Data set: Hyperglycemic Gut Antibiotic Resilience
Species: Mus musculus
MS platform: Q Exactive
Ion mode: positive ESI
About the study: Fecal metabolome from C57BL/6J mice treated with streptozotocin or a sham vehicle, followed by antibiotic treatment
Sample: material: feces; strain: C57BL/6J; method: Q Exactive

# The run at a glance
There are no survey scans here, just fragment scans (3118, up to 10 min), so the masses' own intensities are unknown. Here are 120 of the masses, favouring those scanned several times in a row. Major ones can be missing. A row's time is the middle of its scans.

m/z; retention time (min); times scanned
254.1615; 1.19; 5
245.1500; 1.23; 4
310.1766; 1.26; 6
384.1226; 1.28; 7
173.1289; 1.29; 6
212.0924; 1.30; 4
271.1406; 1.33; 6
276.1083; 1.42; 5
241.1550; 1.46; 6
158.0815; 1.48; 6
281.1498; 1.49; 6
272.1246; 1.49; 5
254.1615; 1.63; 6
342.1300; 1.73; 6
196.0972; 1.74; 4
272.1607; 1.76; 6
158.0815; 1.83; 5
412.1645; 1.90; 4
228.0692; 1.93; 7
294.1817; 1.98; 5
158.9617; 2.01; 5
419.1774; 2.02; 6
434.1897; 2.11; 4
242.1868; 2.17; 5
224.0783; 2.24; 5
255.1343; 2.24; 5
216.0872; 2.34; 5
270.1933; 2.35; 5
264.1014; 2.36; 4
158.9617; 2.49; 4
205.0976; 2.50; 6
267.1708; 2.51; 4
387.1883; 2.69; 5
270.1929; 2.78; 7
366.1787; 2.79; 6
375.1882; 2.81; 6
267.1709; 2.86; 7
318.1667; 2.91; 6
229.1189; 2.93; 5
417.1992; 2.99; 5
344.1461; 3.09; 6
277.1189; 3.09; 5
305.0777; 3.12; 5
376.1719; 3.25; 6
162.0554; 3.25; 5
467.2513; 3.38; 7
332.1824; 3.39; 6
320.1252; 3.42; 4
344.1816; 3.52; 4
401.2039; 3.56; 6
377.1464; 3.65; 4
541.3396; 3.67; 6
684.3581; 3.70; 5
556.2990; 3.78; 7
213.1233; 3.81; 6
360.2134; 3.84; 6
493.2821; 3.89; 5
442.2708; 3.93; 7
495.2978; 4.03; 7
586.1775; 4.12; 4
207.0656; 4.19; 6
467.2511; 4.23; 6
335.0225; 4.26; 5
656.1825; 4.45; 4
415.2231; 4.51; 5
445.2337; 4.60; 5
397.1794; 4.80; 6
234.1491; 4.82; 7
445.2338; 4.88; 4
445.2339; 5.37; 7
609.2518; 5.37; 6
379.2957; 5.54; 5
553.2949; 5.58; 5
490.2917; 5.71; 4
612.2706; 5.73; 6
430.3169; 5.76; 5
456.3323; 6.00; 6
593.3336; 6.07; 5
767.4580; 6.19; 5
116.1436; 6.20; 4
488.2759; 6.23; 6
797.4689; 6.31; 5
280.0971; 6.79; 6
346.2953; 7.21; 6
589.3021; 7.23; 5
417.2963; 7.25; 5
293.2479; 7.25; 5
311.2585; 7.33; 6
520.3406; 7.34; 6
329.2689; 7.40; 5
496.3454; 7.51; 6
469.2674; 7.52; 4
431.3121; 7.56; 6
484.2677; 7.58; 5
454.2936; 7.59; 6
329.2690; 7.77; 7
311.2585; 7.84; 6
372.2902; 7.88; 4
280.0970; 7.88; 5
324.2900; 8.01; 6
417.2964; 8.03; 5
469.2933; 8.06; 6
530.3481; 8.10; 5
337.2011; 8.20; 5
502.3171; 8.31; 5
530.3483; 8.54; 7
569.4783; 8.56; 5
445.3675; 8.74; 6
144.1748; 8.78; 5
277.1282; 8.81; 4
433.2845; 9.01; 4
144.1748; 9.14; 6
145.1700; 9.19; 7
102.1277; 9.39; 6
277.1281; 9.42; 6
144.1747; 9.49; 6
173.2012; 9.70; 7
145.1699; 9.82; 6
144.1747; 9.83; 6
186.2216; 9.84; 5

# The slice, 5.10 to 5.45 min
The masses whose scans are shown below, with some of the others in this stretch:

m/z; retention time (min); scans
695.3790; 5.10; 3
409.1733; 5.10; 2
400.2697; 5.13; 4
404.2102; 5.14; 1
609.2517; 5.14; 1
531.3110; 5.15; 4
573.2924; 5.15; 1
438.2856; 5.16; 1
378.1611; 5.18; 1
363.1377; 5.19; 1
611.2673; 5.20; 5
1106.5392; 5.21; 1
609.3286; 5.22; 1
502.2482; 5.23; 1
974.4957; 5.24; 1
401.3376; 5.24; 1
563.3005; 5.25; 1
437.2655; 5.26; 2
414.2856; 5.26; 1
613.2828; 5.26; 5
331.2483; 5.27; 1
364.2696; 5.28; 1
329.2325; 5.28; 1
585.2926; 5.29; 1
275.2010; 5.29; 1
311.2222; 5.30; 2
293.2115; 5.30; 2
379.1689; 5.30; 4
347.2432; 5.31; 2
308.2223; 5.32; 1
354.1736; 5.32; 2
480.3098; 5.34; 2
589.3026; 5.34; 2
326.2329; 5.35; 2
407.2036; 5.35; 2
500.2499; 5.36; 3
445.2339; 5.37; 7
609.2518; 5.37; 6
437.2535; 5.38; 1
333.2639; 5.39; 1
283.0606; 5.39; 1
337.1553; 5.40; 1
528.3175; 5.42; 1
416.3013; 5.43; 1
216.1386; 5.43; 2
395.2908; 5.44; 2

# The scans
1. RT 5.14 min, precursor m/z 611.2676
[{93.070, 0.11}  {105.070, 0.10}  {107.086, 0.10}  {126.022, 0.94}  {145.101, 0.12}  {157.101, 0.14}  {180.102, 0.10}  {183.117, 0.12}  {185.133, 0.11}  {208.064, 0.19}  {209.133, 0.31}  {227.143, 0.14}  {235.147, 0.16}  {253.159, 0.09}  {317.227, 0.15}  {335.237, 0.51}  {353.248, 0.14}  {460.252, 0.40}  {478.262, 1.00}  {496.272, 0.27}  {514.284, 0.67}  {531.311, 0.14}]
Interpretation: Ion C26H47N2O10S2+, likely [M+NH4]+ of C26H43NO10S2; structure open. Confidence 0.85.
Candidates for C26H43NO10S2 [M+NH4]+, with the chance of each: 0.06 CC(CCC(=O)NCCS(=O)(=O)O)C1CCC2C3C(=O)CC4CC(OS(=O)(=O)O)CCC4(C)C3CC(O)C12C (in silico) | 0.04 CC(CCC(=O)NCCS(=O)(=O)O)C1CCC2C3C(OS(=O)(=O)O)CC4CC(=O)CCC4(C)C3CC(O)C12C (in silico) | 0.90 not listed
Fragment ions: 93.070: C7H9+ | 105.070: C8H9+ | 107.086: C8H11+ | 126.022: C2H8NO3S+ | 145.101: C11H13+ | 157.101: C12H13+ | 180.102: C10H14NO2+ | 183.117: C14H15+ | 185.133: C14H17+ | 208.064: C7H14NO4S+ | 227.143: C16H19O+ | 514.284: C26H44NO7S+ (loss of H3NO3S) | 531.311: C26H47N2O7S+ (loss of SO3)

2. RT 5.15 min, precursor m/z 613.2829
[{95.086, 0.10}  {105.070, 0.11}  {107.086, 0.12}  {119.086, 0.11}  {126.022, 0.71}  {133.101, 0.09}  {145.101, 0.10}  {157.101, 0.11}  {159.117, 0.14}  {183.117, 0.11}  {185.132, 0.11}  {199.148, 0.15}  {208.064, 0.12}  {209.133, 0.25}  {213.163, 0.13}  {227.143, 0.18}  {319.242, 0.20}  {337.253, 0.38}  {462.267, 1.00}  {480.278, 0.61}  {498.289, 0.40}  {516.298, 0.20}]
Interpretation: The ion is C26H49N2O10S2+. Confidence 0.97. Likely class: Steroids and steroid derivatives.
Fragment ions: 95.086: C7H11+ | 105.070: C8H9+ | 107.086: C8H11+ | 119.086: C9H11+ | 126.022: C2H8NO3S+ | 133.101: C10H13+ | 145.101: C11H13+ | 157.101: C12H13+ | 159.117: C12H15+ | 183.117: C14H15+ | 185.132: C14H17+ | 199.148: C15H19+ | 208.064: C7H14NO4S+ | 213.163: C16H21+ | 227.143: C16H19O+ | 516.298: C26H46NO7S+ (loss of H3NO3S)

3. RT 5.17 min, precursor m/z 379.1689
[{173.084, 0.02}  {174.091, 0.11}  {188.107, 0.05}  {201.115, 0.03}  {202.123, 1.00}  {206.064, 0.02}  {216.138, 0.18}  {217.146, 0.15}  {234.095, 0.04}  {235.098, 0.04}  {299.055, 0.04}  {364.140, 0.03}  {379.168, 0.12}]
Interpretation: Best ion formula, uncertain: C19H27N2O4S+. Another ion of the same compound would help confirm this. Confidence 0.57.
Fragment ions: 174.091: C11H12NO+ | 188.107: C12H14NO+ | 202.123: C13H16NO+ | 216.138: C14H18NO+ | 217.146: C14H19NO+• | 234.095: C13H16NOS+ | 379.168: precursor

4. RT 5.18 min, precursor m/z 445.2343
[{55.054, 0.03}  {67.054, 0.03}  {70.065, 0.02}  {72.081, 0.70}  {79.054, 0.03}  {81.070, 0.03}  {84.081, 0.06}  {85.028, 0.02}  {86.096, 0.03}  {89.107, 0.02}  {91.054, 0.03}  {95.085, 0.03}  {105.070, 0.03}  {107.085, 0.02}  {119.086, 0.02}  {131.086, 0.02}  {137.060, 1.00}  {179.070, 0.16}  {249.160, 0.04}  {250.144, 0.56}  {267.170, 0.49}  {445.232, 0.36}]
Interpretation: [M+H]+ of C24H32N2O6; best candidate, uncertain: JBIR-94, COc1cc(CCC(=O)NCCCCNC(=O)CCc2ccc(O)c(OC)c2)ccc1O. Confidence 0.67.
Candidates for C24H32N2O6 [M+H]+, with the chance of each: 0.67 JBIR-94, COc1cc(CCC(=O)NCCCCNC(=O)CCc2ccc(O)c(OC)c2)ccc1O | 0.33 not listed
Fragment ions: 72.081: C4H10N+ | 84.081: C5H10N+ | 137.060: C8H9O2+ | 179.070: C10H11O3+ | 250.144: C14H20NO3+ | 267.170: C14H23N2O3+ | 445.232: precursor

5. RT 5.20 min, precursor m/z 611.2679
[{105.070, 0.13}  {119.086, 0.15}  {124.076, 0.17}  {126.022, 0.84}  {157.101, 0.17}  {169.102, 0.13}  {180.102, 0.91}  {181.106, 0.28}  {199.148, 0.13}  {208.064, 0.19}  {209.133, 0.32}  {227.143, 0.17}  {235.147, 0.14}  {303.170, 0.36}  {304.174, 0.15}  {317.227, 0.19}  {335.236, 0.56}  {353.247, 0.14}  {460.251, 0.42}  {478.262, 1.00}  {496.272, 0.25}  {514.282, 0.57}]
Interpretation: Ion C26H47N2O10S2+, likely [M+NH4]+ of C26H43NO10S2; structure open. Confidence 0.82.
Candidates for C26H43NO10S2 [M+NH4]+, with the chance of each: 0.06 CC(CCC(=O)NCCS(=O)(=O)O)C1CCC2C3C(=O)CC4CC(OS(=O)(=O)O)CCC4(C)C3CC(O)C12C (in silico) | 0.04 CC(CCC(=O)NCCS(=O)(=O)O)C1CCC2C3C(OS(=O)(=O)O)CC4CC(=O)CCC4(C)C3CC(O)C12C (in silico) | 0.90 not listed
Fragment ions: 105.070: C8H9+ | 119.086: C9H11+ | 124.076: C7H10NO+ | 126.022: C2H8NO3S+ | 157.101: C12H13+ | 169.102: C13H13+ | 180.102: C10H14NO2+ | 199.148: C15H19+ | 208.064: C7H14NO4S+ | 227.143: C16H19O+ | 303.170: C17H23N2O3+ | 317.227: C24H29+ | 460.251: C23H40O7S+• | 514.282: C26H44NO7S+ (loss of H3NO3S)

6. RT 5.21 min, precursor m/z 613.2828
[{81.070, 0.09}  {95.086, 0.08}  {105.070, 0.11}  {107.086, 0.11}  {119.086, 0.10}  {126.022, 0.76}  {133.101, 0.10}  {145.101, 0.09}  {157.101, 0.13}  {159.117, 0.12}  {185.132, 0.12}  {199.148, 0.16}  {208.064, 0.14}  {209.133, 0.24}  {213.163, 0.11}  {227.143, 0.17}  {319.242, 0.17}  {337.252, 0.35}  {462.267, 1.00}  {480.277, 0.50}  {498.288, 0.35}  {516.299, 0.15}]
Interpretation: The ion is C26H49N2O10S2+. Confidence 0.97.
Fragment ions: 81.070: C6H9+ | 95.086: C7H11+ | 105.070: C8H9+ | 107.086: C8H11+ | 119.086: C9H11+ | 126.022: C2H8NO3S+ | 133.101: C10H13+ | 145.101: C11H13+ | 157.101: C12H13+ | 159.117: C12H15+ | 185.132: C14H17+ | 199.148: C15H19+ | 208.064: C7H14NO4S+ | 213.163: C16H21+ | 227.143: C16H19O+ | 516.299: C26H46NO7S+ (loss of H3NO3S)

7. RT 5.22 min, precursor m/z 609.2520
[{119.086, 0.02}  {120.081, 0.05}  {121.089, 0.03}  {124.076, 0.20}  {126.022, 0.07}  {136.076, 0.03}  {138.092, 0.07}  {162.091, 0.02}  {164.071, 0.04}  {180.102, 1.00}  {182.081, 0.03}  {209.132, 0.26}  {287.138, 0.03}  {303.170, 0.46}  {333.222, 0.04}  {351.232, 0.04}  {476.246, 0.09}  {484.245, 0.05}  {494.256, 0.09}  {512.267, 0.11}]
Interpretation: Best ion formula, uncertain: C26H45N2O10S2+. A better scan would help confirm this. Confidence 0.74.
Candidates for C26H41NO10S2 [M+NH4]+, with the chance of each: 0.07 CC(CCC(=O)NCCS(=O)(=O)O)C1CCC2C3C(=O)CC4CC(=O)CCC4(C)C3CC(OS(=O)(=O)O)C12C (in silico) | 0.03 CC(CCC(=O)NCCS(=O)(=O)O)C1CCC2C3C(OS(=O)(=O)O)CC4=CC(=O)CCC4(C)C3CC(O)C12C (in silico) | 0.90 not listed
Fragment ions: 120.081: C8H10N+ | 124.076: C7H10NO+ | 126.022: C2H8NO3S+ | 138.092: C8H12NO+ | 180.102: C10H14NO2+ | 303.170: C17H23N2O3+ | 333.222: C24H29O+ | 512.267: C26H42NO7S+ (loss of H3NO3S)

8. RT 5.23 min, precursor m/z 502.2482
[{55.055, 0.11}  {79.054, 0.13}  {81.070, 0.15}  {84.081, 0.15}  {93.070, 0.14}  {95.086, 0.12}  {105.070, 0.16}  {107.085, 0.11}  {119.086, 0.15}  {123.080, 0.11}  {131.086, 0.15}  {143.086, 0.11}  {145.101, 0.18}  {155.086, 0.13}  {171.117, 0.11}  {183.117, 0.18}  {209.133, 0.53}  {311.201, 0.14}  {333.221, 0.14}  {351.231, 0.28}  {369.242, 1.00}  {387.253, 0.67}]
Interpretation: Ion C24H40NO8S+, likely [M+NH4]+ of C24H36O8S; structure open. Confidence 0.94. Likely class: Steroids and steroid derivatives.
Fragment ions: 55.055: C4H7+ | 79.054: C6H7+ | 81.070: C6H9+ | 93.070: C7H9+ | 95.086: C7H11+ | 105.070: C8H9+ | 107.085: C8H11+ | 119.086: C9H11+ | 123.080: C8H11O+ | 131.086: C10H11+ | 143.086: C11H11+ | 145.101: C11H13+ | 155.086: C12H11+ | 171.117: C13H15+ | 183.117: C14H15+ | 209.133: C16H17+ | 311.201: C21H27O2+

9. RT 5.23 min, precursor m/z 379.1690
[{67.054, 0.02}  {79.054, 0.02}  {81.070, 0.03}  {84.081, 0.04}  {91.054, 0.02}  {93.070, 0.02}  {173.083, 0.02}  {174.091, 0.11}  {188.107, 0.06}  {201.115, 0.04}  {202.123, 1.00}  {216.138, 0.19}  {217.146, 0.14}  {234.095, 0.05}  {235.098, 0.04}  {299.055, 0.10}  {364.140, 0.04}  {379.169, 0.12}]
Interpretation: Tentative formulas, best first: C19H27N2O4S+, score 0.45. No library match.

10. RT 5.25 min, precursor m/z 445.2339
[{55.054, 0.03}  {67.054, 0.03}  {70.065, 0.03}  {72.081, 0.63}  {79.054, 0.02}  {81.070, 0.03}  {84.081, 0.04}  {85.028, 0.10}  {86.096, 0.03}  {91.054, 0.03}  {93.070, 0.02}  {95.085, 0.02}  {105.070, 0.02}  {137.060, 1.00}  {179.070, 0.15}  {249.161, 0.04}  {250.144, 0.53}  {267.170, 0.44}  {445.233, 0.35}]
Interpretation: [M+H]+ of C24H32N2O6; best candidate, uncertain: JBIR-94, COc1cc(CCC(=O)NCCCCNC(=O)CCc2ccc(O)c(OC)c2)ccc1O. Confidence 0.67. Likely class: Phenols.
Candidates for C24H32N2O6 [M+H]+, with the chance of each: 0.67 JBIR-94, COc1cc(CCC(=O)NCCCCNC(=O)CCc2ccc(O)c(OC)c2)ccc1O | 0.33 not listed
Fragment ions: 72.081: C4H10N+ | 85.028: C4H5O2+ | 137.060: C8H9O2+ | 179.070: C10H11O3+ | 250.144: C14H20NO3+ | 267.170: C14H23N2O3+ | 445.233: precursor

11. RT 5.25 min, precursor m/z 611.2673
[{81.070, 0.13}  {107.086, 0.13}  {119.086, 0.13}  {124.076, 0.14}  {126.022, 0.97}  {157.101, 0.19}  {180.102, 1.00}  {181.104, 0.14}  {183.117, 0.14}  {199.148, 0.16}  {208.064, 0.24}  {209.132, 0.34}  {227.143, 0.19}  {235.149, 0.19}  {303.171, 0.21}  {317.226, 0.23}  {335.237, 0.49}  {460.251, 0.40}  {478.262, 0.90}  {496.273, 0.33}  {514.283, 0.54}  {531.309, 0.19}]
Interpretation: Ion C26H47N2O10S2+, likely [M+NH4]+ of C26H43NO10S2; structure open. Confidence 0.83.
Candidates for C26H43NO10S2 [M+NH4]+, with the chance of each: 0.06 CC(CCC(=O)NCCS(=O)(=O)O)C1CCC2C3C(=O)CC4CC(OS(=O)(=O)O)CCC4(C)C3CC(O)C12C (in silico) | 0.04 CC(CCC(=O)NCCS(=O)(=O)O)C1CCC2C3C(OS(=O)(=O)O)CC4CC(=O)CCC4(C)C3CC(O)C12C (in silico) | 0.90 not listed
Fragment ions: 81.070: C6H9+ | 107.086: C8H11+ | 119.086: C9H11+ | 124.076: C7H10NO+ | 126.022: C2H8NO3S+ | 157.101: C12H13+ | 180.102: C10H14NO2+ | 183.117: C14H15+ | 199.148: C15H19+ | 208.064: C7H14NO4S+ | 227.143: C16H19O+ | 303.171: C17H23N2O3+ | 514.283: C26H44NO7S+ (loss of H3NO3S) | 531.309: C26H47N2O7S+ (loss of SO3)

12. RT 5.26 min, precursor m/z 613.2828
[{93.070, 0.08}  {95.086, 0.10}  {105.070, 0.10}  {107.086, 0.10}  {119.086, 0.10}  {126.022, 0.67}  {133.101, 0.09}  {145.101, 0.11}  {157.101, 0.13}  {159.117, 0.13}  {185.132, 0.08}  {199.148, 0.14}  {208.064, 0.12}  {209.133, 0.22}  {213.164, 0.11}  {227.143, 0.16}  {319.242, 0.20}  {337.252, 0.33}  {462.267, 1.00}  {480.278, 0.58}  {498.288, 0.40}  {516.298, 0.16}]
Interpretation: The ion is C26H49N2O10S2+. Confidence 0.97. Likely class: Steroids and steroid derivatives.
Fragment ions: 93.070: C7H9+ | 95.086: C7H11+ | 105.070: C8H9+ | 107.086: C8H11+ | 119.086: C9H11+ | 126.022: C2H8NO3S+ | 133.101: C10H13+ | 145.101: C11H13+ | 157.101: C12H13+ | 159.117: C12H15+ | 185.132: C14H17+ | 199.148: C15H19+ | 208.064: C7H14NO4S+ | 213.164: C16H21+ | 227.143: C16H19O+ | 516.298: C26H46NO7S+ (loss of H3NO3S)

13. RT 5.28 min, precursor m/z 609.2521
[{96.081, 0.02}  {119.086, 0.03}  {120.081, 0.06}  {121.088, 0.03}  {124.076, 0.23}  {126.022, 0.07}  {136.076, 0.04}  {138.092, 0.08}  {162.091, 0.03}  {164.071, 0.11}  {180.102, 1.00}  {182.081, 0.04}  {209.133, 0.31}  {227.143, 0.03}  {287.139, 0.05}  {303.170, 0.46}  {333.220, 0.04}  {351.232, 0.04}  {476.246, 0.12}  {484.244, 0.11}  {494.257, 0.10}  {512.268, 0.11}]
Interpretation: Best ion formula, uncertain: C26H45N2O10S2+. A better scan would help confirm this. Confidence 0.74.
Candidates for C26H41NO10S2 [M+NH4]+, with the chance of each: 0.07 CC(CCC(=O)NCCS(=O)(=O)O)C1CCC2C3C(=O)CC4CC(=O)CCC4(C)C3CC(OS(=O)(=O)O)C12C (in silico) | 0.03 CC(CCC(=O)NCCS(=O)(=O)O)C1CCC2C3C(OS(=O)(=O)O)CC4=CC(=O)CCC4(C)C3CC(O)C12C (in silico) | 0.90 not listed
Fragment ions: 120.081: C8H10N+ | 124.076: C7H10NO+ | 126.022: C2H8NO3S+ | 138.092: C8H12NO+ | 164.071: C9H10NO2+ | 180.102: C10H14NO2+ | 287.139: C16H19N2O3+ | 303.170: C17H23N2O3+ | 512.268: C26H42NO7S+ (loss of H3NO3S)

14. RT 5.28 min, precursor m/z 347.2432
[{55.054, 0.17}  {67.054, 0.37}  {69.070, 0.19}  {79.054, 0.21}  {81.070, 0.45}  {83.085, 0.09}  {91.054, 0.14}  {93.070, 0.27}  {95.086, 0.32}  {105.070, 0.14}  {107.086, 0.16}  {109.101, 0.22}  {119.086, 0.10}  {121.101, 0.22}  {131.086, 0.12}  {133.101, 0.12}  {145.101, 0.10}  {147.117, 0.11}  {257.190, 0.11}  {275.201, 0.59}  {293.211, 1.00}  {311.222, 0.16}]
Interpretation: Ion C18H35O6+, likely [M+H]+ of C18H34O6; structure open. Confidence 0.98. Likely class: Fatty Acyls.
Fragment ions: 55.054: C4H7+ | 67.054: C5H7+ | 69.070: C5H9+ | 79.054: C6H7+ | 81.070: C6H9+ | 83.085: C6H11+ | 91.054: C7H7+ | 93.070: C7H9+ | 95.086: C7H11+ | 105.070: C8H9+ | 107.086: C8H11+ | 109.101: C8H13+ | 119.086: C9H11+ | 121.101: C9H13+ | 131.086: C10H11+ | 133.101: C10H13+ | 145.101: C11H13+ | 147.117: C11H15+ | 257.190: C18H25O+ | 275.201: C18H27O2+ | 293.211: C18H29O3+ (loss of 3 H2O) | 311.222: C18H31O4+ (loss of 2 H2O)

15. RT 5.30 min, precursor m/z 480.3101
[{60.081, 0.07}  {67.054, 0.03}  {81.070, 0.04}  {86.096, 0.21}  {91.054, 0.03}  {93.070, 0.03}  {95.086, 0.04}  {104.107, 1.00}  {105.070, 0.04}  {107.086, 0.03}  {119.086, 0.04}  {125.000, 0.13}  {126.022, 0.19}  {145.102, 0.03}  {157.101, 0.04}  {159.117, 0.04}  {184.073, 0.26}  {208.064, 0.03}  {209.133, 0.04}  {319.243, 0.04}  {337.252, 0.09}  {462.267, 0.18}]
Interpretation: Probably LPC 15:1, C23H46NO7P, as [M+H]+. Confidence 0.88.
Fragment ions: 60.081: C3H10N+ | 81.070: C6H9+ | 86.096: C5H12N+ | 104.107: C5H14NO+ | 105.070: C8H9+ | 125.000: C2H6O4P+ | 157.101: C12H13+ | 159.117: C12H15+ | 184.073: C5H15NO4P+

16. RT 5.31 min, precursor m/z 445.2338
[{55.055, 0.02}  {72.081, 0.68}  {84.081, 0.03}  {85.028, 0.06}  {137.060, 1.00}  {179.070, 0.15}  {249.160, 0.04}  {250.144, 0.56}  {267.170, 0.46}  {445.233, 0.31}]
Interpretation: [M+H]+ of C24H32N2O6; best candidate, uncertain: JBIR-94, COc1cc(CCC(=O)NCCCCNC(=O)CCc2ccc(O)c(OC)c2)ccc1O. Confidence 0.69.
Candidates for C24H32N2O6 [M+H]+, with the chance of each: 0.69 JBIR-94, COc1cc(CCC(=O)NCCCCNC(=O)CCc2ccc(O)c(OC)c2)ccc1O | 0.31 not listed
Fragment ions: 72.081: C4H10N+ | 85.028: C4H5O2+ | 137.060: C8H9O2+ | 179.070: C10H11O3+ | 249.160: C14H21N2O2+ | 250.144: C14H20NO3+ | 267.170: C14H23N2O3+ | 445.233: precursor

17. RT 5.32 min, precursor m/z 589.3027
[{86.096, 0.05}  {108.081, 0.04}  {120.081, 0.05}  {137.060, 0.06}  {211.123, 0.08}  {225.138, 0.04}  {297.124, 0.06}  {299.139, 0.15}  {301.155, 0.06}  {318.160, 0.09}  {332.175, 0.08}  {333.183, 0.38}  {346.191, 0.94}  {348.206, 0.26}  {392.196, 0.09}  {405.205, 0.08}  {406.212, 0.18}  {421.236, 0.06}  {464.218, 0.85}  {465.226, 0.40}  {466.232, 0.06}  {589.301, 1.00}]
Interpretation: Ion C33H41N4O6+, likely [M+H]+ of C33H40N4O6; structure open. Confidence 0.85.
Candidates for C33H40N4O6 [M+H]+, with the chance of each: 0.10 CC=C1C(=CC2=NC(=Cc3[nH]c(CC4NC(=O)C(CC)=C4C)c(C)c3CCC(=O)O)C(CCC(=O)O)=C2C)NC(=O)C1C (in silico) | 0.90 not listed
Fragment ions: 86.096: C5H12N+ | 108.081: C7H10N+ | 120.081: C8H10N+ | 137.060: C8H9O2+ | 211.123: C14H15N2+ | 225.138: C15H17N2+ | 297.124: C17H17N2O3+ | 299.139: C17H19N2O3+ | 301.155: C17H21N2O3+ | 318.160: C20H20N3O+ | 332.175: C21H22N3O+ | 333.183: C21H23N3O+• | 346.191: C22H24N3O+ | 348.206: C22H26N3O+ | 392.196: C23H26N3O3+ | 406.212: C24H28N3O3+ | 464.218: C26H30N3O5+ | 589.301: precursor

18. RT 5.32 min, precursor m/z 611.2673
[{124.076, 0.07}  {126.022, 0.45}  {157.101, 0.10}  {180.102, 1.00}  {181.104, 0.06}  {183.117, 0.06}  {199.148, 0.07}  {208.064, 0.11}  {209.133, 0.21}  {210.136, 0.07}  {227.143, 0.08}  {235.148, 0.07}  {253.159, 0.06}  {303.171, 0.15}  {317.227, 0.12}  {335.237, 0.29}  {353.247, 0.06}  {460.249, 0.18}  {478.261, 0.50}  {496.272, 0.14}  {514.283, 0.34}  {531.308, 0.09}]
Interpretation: Ion C26H47N2O10S2+, likely [M+NH4]+ of C26H43NO10S2; structure open. Confidence 0.82.
Candidates for C26H43NO10S2 [M+NH4]+, with the chance of each: 0.06 CC(CCC(=O)NCCS(=O)(=O)O)C1CCC2C3C(=O)CC4CC(OS(=O)(=O)O)CCC4(C)C3CC(O)C12C (in silico) | 0.04 CC(CCC(=O)NCCS(=O)(=O)O)C1CCC2C3C(OS(=O)(=O)O)CC4CC(=O)CCC4(C)C3CC(O)C12C (in silico) | 0.90 not listed
Fragment ions: 124.076: C7H10NO+ | 126.022: C2H8NO3S+ | 157.101: C12H13+ | 180.102: C10H14NO2+ | 183.117: C14H15+ | 199.148: C15H19+ | 208.064: C7H14NO4S+ | 227.143: C16H19O+ | 303.171: C17H23N2O3+ | 460.249: C23H40O7S+• | 514.283: C26H44NO7S+ (loss of H3NO3S) | 531.308: C26H47N2O7S+ (loss of SO3)

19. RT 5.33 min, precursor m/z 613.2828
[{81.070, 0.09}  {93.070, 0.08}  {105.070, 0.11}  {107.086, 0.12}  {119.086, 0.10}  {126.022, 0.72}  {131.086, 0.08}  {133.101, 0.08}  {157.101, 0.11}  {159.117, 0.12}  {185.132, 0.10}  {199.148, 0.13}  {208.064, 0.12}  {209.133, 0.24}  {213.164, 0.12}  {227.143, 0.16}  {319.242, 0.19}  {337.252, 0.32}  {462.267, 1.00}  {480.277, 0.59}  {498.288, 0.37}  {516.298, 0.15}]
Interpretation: The ion is C26H49N2O10S2+. Confidence 0.97. Likely class: Steroids and steroid derivatives.
Fragment ions: 81.070: C6H9+ | 93.070: C7H9+ | 105.070: C8H9+ | 107.086: C8H11+ | 119.086: C9H11+ | 126.022: C2H8NO3S+ | 131.086: C10H11+ | 133.101: C10H13+ | 157.101: C12H13+ | 159.117: C12H15+ | 185.132: C14H17+ | 199.148: C15H19+ | 208.064: C7H14NO4S+ | 213.164: C16H21+ | 227.143: C16H19O+ | 516.298: C26H46NO7S+ (loss of H3NO3S)

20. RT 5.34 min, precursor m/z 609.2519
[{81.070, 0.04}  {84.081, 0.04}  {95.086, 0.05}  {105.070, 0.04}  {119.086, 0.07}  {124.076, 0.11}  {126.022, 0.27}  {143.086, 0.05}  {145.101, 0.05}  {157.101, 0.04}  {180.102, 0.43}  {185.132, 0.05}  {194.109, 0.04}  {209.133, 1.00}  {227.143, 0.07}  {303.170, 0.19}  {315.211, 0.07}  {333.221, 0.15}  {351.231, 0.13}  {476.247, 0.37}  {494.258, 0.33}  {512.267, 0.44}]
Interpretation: Best ion formula, uncertain: C26H45N2O10S2+. Confidence 0.76. Likely class: Steroids and steroid derivatives.
Candidates for C26H41NO10S2 [M+NH4]+, with the chance of each: 0.11 CC(CCC(=O)NCCS(=O)(=O)O)C1CCC2C3C(=O)CC4CC(=O)CCC4(C)C3CC(OS(=O)(=O)O)C12C (in silico) | 0.04 CC(CCC(=O)NCCS(=O)(=O)O)C1CCC2C3C(OS(=O)(=O)O)CC4=CC(=O)CCC4(C)C3CC(O)C12C (in silico) | 0.85 not listed
Fragment ions: 81.070: C6H9+ | 84.081: C5H10N+ | 95.086: C7H11+ | 105.070: C8H9+ | 119.086: C9H11+ | 124.076: C7H10NO+ | 126.022: C2H8NO3S+ | 143.086: C11H11+ | 145.101: C11H13+ | 157.101: C12H13+ | 180.102: C10H14NO2+ | 227.143: C16H19O+ | 303.170: C17H23N2O3+ | 512.267: C26H42NO7S+ (loss of H3NO3S)

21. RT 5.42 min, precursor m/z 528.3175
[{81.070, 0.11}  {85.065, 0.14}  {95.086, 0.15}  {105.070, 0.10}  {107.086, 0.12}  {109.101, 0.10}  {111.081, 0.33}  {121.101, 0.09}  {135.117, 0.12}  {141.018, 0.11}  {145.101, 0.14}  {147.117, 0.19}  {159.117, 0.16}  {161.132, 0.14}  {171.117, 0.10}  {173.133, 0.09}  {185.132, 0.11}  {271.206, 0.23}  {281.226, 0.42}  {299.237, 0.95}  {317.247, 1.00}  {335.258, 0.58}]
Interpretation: Ion C27H46NO9+, likely [M+NH4]+ of C27H42O9; structure open. Confidence 0.88. Likely class: Steroids and steroid derivatives.
Fragment ions: 81.070: C6H9+ | 85.065: C5H9O+ | 95.086: C7H11+ | 105.070: C8H9+ | 107.086: C8H11+ | 109.101: C8H13+ | 111.081: C7H11O+ | 121.101: C9H13+ | 135.117: C10H15+ | 141.018: C6H5O4+ | 145.101: C11H13+ | 147.117: C11H15+ | 159.117: C12H15+ | 161.132: C12H17+ | 171.117: C13H15+ | 173.133: C13H17+ | 185.132: C14H17+ | 271.206: C19H27O+ | 281.226: C21H29+ | 299.237: C21H31O+ | 317.247: C21H33O2+ | 335.258: C21H35O3+

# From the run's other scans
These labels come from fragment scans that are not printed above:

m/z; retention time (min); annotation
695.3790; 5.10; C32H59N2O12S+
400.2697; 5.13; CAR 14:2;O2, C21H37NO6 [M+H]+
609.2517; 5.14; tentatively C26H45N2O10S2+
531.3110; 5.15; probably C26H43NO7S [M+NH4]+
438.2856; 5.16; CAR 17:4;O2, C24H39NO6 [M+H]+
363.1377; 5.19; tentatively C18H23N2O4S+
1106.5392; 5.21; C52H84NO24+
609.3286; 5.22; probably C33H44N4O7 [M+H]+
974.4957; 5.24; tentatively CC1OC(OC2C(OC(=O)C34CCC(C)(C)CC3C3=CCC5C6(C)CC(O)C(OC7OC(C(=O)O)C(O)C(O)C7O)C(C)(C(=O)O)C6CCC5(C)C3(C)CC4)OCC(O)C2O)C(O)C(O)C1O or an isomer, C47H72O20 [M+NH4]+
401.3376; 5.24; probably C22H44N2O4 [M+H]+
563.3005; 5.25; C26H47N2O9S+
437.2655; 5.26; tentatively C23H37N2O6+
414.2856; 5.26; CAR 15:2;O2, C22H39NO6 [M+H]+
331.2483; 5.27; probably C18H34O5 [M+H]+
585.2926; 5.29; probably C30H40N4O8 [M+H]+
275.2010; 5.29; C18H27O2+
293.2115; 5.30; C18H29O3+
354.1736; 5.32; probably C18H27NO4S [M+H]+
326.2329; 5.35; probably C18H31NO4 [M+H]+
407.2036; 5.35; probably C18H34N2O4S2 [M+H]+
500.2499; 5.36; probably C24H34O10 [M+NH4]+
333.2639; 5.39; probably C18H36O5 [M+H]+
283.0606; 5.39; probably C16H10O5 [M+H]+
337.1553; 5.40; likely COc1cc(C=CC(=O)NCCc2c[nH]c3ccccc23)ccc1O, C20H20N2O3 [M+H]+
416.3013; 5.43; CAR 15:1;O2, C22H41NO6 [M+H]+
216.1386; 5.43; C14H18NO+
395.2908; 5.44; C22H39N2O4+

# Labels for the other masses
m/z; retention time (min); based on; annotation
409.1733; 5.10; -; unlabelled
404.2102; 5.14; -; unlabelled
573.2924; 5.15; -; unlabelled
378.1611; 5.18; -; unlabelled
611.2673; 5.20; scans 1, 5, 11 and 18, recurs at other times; probably C26H43NO10S2 [M+NH4]+ (perhaps background, or a peak's tail)
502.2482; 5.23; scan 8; probably C24H36O8S [M+NH4]+
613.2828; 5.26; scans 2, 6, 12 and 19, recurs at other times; C26H49N2O10S2+ (perhaps background, or a peak's tail)
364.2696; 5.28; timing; probably [M+NH4]+ of the molecule that gives 347.2432 (C18H34O6)
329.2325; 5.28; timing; probably [M+H-H2O]+ of the molecule that gives 347.2432 (C18H34O6)
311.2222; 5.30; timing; probably [M+H-2H2O]+ of the molecule that gives 347.2432 (C18H34O6)
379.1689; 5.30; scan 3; tentatively C19H27N2O4S+
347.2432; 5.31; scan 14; probably C18H34O6 [M+H]+
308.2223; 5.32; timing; probably [M+H-H2O]+ of the molecule that gives 326.2329 (C18H31NO4)
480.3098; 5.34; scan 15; likely LPC 15:1, C23H46NO7P [M+H]+
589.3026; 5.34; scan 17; probably C33H40N4O6 [M+H]+
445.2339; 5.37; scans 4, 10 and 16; tentatively JBIR-94, C24H32N2O6 [M+H]+
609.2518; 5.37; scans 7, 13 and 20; tentatively C26H45N2O10S2+
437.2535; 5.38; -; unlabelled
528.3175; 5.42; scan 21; probably C27H42O9 [M+NH4]+

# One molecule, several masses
- At 5.31 min, 4 masses probably come from one molecule, C18H34O6: 347.2432 [M+H]+, 364.2696 [M+NH4]+, 329.2325 [M+H-H2O]+ and 311.2222 [M+H-2H2O]+.
- At 5.35 min, 2 masses probably come from one molecule, C18H31NO4: 326.2329 [M+H]+ and 308.2223 [M+H-H2O]+.